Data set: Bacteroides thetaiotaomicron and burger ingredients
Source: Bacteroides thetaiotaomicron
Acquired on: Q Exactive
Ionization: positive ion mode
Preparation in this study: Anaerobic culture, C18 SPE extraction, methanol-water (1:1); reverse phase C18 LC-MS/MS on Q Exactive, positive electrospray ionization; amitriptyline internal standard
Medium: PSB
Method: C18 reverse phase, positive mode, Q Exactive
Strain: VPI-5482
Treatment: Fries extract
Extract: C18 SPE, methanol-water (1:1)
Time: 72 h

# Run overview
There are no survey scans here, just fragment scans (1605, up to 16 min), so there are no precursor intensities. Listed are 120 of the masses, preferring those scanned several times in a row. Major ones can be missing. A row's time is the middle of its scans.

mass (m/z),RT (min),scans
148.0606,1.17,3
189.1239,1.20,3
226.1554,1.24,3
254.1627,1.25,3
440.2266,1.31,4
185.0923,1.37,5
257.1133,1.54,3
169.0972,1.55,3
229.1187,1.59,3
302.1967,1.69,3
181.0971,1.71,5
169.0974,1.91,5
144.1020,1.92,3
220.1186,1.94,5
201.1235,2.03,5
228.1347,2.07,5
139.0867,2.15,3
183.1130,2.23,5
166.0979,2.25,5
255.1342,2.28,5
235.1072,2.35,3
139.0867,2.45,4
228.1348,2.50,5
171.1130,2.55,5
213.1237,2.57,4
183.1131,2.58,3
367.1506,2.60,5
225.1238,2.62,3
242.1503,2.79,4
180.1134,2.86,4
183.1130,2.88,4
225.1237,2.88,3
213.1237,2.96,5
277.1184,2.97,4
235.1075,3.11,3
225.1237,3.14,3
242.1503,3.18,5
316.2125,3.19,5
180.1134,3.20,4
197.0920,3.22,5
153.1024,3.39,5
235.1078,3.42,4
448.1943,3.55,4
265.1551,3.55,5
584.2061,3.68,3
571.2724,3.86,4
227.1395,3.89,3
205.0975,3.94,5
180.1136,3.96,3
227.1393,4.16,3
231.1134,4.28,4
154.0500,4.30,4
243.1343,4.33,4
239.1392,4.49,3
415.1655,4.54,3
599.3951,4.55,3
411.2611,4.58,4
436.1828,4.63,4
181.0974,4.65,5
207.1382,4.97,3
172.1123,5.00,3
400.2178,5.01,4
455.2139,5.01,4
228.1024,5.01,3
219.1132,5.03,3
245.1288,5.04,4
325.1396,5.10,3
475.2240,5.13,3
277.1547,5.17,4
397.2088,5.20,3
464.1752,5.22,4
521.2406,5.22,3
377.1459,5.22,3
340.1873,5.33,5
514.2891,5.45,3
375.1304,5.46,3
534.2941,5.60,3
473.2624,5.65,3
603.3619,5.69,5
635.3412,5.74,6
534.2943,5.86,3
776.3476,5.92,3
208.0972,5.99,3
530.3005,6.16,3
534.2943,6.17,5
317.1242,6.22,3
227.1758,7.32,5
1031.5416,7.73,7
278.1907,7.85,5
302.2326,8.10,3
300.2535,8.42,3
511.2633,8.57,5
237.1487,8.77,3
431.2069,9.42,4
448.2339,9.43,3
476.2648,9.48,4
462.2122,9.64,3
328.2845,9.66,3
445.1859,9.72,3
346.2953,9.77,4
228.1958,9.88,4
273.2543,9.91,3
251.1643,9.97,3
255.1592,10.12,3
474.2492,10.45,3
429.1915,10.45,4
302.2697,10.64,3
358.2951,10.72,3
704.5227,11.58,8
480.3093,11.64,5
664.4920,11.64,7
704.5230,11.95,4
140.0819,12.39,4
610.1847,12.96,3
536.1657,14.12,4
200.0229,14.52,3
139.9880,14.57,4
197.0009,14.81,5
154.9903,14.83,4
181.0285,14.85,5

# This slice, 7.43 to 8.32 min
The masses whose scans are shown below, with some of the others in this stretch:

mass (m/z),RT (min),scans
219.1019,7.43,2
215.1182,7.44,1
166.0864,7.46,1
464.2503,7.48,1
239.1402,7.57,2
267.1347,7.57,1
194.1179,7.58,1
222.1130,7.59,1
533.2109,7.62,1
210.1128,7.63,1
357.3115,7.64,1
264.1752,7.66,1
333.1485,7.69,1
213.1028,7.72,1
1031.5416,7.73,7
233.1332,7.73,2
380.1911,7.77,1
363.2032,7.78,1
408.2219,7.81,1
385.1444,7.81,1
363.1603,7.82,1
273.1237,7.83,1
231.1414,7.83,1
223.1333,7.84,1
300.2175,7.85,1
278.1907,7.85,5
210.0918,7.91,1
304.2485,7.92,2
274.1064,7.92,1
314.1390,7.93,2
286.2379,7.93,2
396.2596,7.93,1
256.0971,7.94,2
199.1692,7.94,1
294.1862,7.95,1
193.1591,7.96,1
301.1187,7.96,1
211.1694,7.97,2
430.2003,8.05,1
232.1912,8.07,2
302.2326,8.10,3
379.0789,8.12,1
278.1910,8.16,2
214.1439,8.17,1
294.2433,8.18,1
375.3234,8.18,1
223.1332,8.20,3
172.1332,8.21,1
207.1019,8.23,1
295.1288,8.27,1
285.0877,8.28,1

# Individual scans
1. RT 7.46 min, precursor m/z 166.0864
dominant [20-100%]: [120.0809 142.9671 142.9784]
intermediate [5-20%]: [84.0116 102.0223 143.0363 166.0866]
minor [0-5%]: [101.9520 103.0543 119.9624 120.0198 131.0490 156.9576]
The ion is C9H12NO2+.

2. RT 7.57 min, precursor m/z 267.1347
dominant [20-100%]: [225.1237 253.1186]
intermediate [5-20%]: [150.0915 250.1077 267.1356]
Ion formula probably C13H19N2O4+.

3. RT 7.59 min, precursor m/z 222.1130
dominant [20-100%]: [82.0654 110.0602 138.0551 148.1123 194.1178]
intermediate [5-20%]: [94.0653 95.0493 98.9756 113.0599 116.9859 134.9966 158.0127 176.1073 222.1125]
Likely formula C12H15NO3 ([M+H]+, ion C12H16NO3+).
Possible structures for C12H15NO3 [M+H]+ (probability): 0.42 CCC(C)C1C(=O)OCc2ccc(C=O)n21 | 0.03 Cc1ccc(C=O)n1C1C(=O)OC(C)C1C (in silico) | 0.55 something else

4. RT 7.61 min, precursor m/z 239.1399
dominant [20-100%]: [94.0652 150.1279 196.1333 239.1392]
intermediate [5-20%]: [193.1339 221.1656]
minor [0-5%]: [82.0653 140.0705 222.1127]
Appears at about the same time as scan 3, and the two masses fit one molecule, C12H15NO3, as [M+H]+ there and [M+NH4]+ here. From this scan alone: Formula candidates: C12H19N2O3+, score 0.89. Top candidate: [M+H]+ of C12H18N2O3. Mass differences fit HNCO to 196.1333. Low-mass fragments fit 150.1279 C10H16N+, 94.0652 C6H8N+.

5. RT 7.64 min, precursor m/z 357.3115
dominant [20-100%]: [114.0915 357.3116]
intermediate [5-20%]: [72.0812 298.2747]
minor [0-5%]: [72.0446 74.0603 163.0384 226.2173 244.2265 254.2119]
Fragment formulas: 298.2747 C18H36NO2+, 254.2119 C15H28NO2+, 114.0915 C6H12NO+, 74.0603 C3H8NO+, 72.0812 C4H10N+, 72.0446 C3H6NO+. The ion is C20H41N2O3+.
Possible structures for C20H40N2O3 [M+H]+ (probability): 0.13 CC(=O)NCCCCNCCCCCCCCCCCCCC(=O)O (in silico) | 0.87 something else

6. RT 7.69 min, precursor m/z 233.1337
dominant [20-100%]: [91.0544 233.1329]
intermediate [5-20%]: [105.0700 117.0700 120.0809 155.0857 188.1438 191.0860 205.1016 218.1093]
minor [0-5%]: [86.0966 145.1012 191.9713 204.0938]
Mass differences fit C2H4 to 205.1016, C3H6 to 191.0860, C6H6 to 155.0857. Low-mass fragments fit 155.0857 C12H11+, 86.0966 C5H12N+.

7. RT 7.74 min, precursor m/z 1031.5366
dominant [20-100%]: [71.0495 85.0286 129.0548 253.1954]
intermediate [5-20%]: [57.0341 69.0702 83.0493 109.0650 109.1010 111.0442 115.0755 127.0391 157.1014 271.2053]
Low-mass fragments fit 129.0548 C6H9O3+, 85.0286 C4H5O2+, 83.0493 C5H7O+, 71.0495 C4H7O+, 69.0702 C5H9+.

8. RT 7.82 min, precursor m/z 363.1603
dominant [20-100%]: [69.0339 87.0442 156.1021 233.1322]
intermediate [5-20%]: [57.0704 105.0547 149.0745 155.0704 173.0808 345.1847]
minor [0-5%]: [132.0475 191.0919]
Low-mass fragments fit 156.1021 C8H14NO2+, 155.0704 C8H11O3+, 105.0547 C4H9O3+, 87.0442 C4H7O2+, 69.0339 C4H5O+.

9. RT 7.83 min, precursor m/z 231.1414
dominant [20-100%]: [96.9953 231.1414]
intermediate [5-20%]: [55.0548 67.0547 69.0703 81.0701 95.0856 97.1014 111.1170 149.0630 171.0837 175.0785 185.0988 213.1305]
Ion formula probably C12H23O2S+. This spectrum alone may not be enough to confirm it. Much of the strong signal is not assigned to this ion.

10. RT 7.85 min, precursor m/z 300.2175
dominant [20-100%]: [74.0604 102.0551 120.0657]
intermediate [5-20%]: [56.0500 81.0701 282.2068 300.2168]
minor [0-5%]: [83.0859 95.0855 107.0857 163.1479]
Fragment formulas: 120.0657 C4H10NO3+, 102.0551 C4H8NO2+. Likely formula C16H29NO4 ([M+H]+, ion C16H30NO4+). Class: Carboxylic acids and derivatives.

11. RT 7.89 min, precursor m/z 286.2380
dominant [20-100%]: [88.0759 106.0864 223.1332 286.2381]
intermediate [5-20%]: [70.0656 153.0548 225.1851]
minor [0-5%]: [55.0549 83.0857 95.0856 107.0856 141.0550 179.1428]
The ion is C16H32NO3+.

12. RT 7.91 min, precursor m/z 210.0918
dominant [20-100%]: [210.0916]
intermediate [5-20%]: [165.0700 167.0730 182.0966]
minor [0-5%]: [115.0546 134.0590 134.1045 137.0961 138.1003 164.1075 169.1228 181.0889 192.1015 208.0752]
The ion is C14H12NO+.

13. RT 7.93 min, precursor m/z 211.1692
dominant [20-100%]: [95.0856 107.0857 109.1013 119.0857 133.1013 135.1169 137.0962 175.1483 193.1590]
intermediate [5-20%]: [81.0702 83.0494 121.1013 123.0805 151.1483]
Mass differences fit H2O to 193.1590, 2 H2O to 175.1483, C2H4O2 to 151.1483. Low-mass fragments fit 137.0962 C9H13O+, 135.1169 C10H15+, 109.1013 C8H13+, 107.0857 C8H11+, 95.0856 C7H11+.

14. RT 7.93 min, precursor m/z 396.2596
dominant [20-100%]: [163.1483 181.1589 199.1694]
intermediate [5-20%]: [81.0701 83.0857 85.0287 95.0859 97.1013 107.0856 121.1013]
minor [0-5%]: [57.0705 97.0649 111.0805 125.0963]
Assigned ions: 199.1694 C12H23O2+, 181.1589 C12H21O+, 163.1483 C12H19+. Likely formula C18H34O8 ([M+NH4]+, ion C18H38NO8+). Class: Fatty Acyls.

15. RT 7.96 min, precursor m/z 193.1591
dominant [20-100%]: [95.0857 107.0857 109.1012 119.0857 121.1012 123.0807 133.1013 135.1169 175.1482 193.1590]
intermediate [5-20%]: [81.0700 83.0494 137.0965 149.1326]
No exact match. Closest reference: 12-Hydroxy lauric acid, O=C(O)CCCCCCCCCCCO ([M+H-2H2O]+ 181.1587), shifted by +12.0000 (+C). 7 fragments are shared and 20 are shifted. Ion formula C13H21O+. Treat the relationship as a lead only.

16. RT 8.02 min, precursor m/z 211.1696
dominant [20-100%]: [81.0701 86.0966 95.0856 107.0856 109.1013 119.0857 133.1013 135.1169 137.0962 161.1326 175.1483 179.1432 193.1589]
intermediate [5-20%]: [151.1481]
Mass differences fit H2O to 193.1589, CH4O to 179.1432, 2 H2O to 175.1483, C2H4O2 to 151.1481. Low-mass fragments fit 135.1169 C10H15+, 109.1013 C8H13+, 107.0856 C8H11+, 95.0856 C7H11+, 81.0701 C6H9+.

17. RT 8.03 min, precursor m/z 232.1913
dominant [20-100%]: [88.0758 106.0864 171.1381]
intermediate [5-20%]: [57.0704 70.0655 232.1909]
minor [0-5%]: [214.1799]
Assigned product ions: 171.1381 C10H19O2+, 106.0864 C4H12NO2+, 88.0758 C4H10NO+. [M+H]+ of C12H25NO3, probably N,N-bis(2-hydroxyethyl)octanamide, CCCCCCCC(=O)N(CCO)CCO. Class: Fatty Acyls.
Possible structures for C12H25NO3 [M+H]+ (probability): 0.78 N,N-bis(2-hydroxyethyl)octanamide, CCCCCCCC(=O)N(CCO)CCO | 0.22 something else

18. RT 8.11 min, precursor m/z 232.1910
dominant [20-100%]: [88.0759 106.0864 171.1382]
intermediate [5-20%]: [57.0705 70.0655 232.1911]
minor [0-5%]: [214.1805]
[M+H]+ of C12H25NO3, probably N,N-bis(2-hydroxyethyl)octanamide, CCCCCCCC(=O)N(CCO)CCO. Class: Fatty Acyls.
Possible structures for C12H25NO3 [M+H]+ (probability): 0.78 N,N-bis(2-hydroxyethyl)octanamide, CCCCCCCC(=O)N(CCO)CCO | 0.22 something else

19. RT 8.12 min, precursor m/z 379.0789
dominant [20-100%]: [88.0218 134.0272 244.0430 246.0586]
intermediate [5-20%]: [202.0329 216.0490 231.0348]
Formula candidates: C17H19N2O4S2+, score 0.69. Top candidate: [M+H]+ of C17H18N2O4S2. If C17H19N2O4S2+: assigned ions: 246.0586 C13H12NO2S+, 244.0430 C13H10NO2S+, 88.0218 C3H6NS+.

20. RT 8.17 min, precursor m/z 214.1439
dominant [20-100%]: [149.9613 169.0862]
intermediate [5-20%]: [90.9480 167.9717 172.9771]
Ion formula probably C11H20NO3+. Another ion of the same compound would help confirm this.

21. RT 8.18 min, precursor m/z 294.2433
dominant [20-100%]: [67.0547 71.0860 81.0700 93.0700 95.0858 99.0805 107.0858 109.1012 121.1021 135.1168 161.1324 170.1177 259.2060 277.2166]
Fragment formulas: 277.2166 C18H29O2+, 170.1177 C9H16NO2+. The ion is C18H32NO2+.

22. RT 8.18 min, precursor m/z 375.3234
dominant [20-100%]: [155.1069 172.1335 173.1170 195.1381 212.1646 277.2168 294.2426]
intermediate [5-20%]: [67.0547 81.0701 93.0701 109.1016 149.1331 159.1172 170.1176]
Low-mass fragments fit 172.1335 C9H18NO2+, 170.1176 C9H16NO2+, 155.1069 C9H15O2+, 149.1331 C11H17+, 109.1016 C8H13+.

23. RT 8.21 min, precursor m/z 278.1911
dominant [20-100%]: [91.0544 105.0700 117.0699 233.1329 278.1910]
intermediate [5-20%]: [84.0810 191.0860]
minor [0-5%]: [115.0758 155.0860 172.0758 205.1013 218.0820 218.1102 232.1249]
The ion is C20H24N+. Class: Dibenzocycloheptenes.

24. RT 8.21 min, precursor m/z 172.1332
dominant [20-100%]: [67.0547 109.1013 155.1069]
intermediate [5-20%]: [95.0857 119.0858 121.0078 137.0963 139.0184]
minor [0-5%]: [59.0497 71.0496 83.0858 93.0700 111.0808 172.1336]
The ion is C9H18NO2+.

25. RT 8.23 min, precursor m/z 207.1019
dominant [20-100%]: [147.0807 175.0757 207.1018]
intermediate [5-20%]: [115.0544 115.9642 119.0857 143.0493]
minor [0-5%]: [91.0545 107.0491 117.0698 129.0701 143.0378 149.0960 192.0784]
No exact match. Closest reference: Sinapyl alcohol, COc1cc(C=CCO)cc(OC)c1O ([M+H-H2O]+ 193.0859), shifted by +14.0157 (+CH2). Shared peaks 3, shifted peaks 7. Ion formula C12H15O3+. The scaffold is a hypothesis.

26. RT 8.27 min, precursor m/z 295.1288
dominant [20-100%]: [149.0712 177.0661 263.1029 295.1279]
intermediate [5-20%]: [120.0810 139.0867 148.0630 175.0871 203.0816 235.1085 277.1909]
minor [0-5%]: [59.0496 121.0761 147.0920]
Formula candidates: C14H19N2O5+, score 0.44. Mass differences fit CH4O to 263.1029, C6H10O4 to 149.0712. Low-mass fragments fit 139.0867 C7H11N2O+, 120.0810 C8H10N+.

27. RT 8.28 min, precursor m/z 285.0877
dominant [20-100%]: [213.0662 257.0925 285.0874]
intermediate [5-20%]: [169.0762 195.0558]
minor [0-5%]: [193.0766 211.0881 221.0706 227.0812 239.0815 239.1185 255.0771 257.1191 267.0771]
Likely formula C15H12N2O4 ([M+H]+, ion C15H13N2O4+). Class: Harmala alkaloids.
Possible structures for C15H12N2O4 [M+H]+ (probability): 0.12 O=C(O)c1cc2c([nH]c3ccccc32)c(C(=O)CCO)n1 (in silico) | 0.03 CC(O)C(=O)c1nc(C(=O)O)cc2c1[nH]c1ccccc12 (in silico) | 0.03 O=C(CC(O)C(=O)O)c1nccc2c1[nH]c1ccccc12 (in silico) | 0.82 something else

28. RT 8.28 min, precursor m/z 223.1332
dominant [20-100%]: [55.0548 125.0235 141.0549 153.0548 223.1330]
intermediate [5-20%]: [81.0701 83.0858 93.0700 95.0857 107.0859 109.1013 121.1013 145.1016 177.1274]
The ion is C13H19O3+.

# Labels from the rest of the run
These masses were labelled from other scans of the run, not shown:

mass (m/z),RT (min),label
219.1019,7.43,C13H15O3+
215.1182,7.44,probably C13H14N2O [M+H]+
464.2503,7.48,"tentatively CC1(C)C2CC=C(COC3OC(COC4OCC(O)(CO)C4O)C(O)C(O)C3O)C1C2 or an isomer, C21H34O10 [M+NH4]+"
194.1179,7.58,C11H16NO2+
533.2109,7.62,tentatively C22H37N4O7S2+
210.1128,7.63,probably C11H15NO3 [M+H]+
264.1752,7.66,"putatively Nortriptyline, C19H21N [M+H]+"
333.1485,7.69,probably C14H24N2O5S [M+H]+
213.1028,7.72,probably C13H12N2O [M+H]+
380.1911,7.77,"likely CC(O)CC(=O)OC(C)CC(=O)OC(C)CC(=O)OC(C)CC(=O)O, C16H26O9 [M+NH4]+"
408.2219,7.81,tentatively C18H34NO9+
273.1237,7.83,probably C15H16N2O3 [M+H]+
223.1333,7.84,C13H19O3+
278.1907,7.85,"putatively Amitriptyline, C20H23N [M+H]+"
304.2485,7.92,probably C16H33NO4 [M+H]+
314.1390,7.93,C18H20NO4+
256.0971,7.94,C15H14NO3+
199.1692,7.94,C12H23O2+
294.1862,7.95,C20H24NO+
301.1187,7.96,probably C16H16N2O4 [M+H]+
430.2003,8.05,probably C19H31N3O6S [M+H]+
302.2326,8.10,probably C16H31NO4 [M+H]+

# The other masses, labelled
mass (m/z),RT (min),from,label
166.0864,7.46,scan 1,C9H12NO2+
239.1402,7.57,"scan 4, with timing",probably [M+NH4]+ of the molecule that gives 222.1130 (C12H15NO3)
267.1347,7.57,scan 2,tentatively C13H19N2O4+
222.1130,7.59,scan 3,probably C12H15NO3 [M+H]+
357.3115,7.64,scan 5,C20H41N2O3+
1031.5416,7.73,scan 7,unlabelled
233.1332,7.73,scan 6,unlabelled
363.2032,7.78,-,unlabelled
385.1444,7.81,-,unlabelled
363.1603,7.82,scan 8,unlabelled
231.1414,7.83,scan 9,tentatively C12H23O2S+ (the spectrum may be mixed)
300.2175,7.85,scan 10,probably C16H29NO4 [M+H]+
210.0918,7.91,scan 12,C14H12NO+
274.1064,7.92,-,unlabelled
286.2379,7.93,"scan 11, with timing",probably [M+H-H2O]+ of the molecule that gives 304.2485 (C16H33NO4)
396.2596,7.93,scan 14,probably C18H34O8 [M+NH4]+
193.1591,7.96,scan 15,C13H21O+
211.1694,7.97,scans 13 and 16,unlabelled
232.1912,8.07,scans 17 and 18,"likely N,N-bis(2-hydroxyethyl)octanamide, C12H25NO3 [M+H]+, usually a lab contaminant"
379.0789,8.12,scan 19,unlabelled
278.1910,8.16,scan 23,C20H24N+
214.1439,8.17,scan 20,tentatively C11H20NO3+
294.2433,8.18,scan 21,C18H32NO2+
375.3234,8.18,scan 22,unlabelled
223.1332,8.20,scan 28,C13H19O3+
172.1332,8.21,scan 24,C9H18NO2+
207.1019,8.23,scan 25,C12H15O3+
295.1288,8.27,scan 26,unlabelled
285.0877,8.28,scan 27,probably C15H12N2O4 [M+H]+

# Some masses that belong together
- At 7.59 min, 2 masses probably come from one molecule, C12H15NO3: 222.1130 [M+H]+ and 239.1402 [M+NH4]+.
- At 7.92 min, 2 masses probably come from one molecule, C16H33NO4: 304.2485 [M+H]+ and 286.2379 [M+H-H2O]+.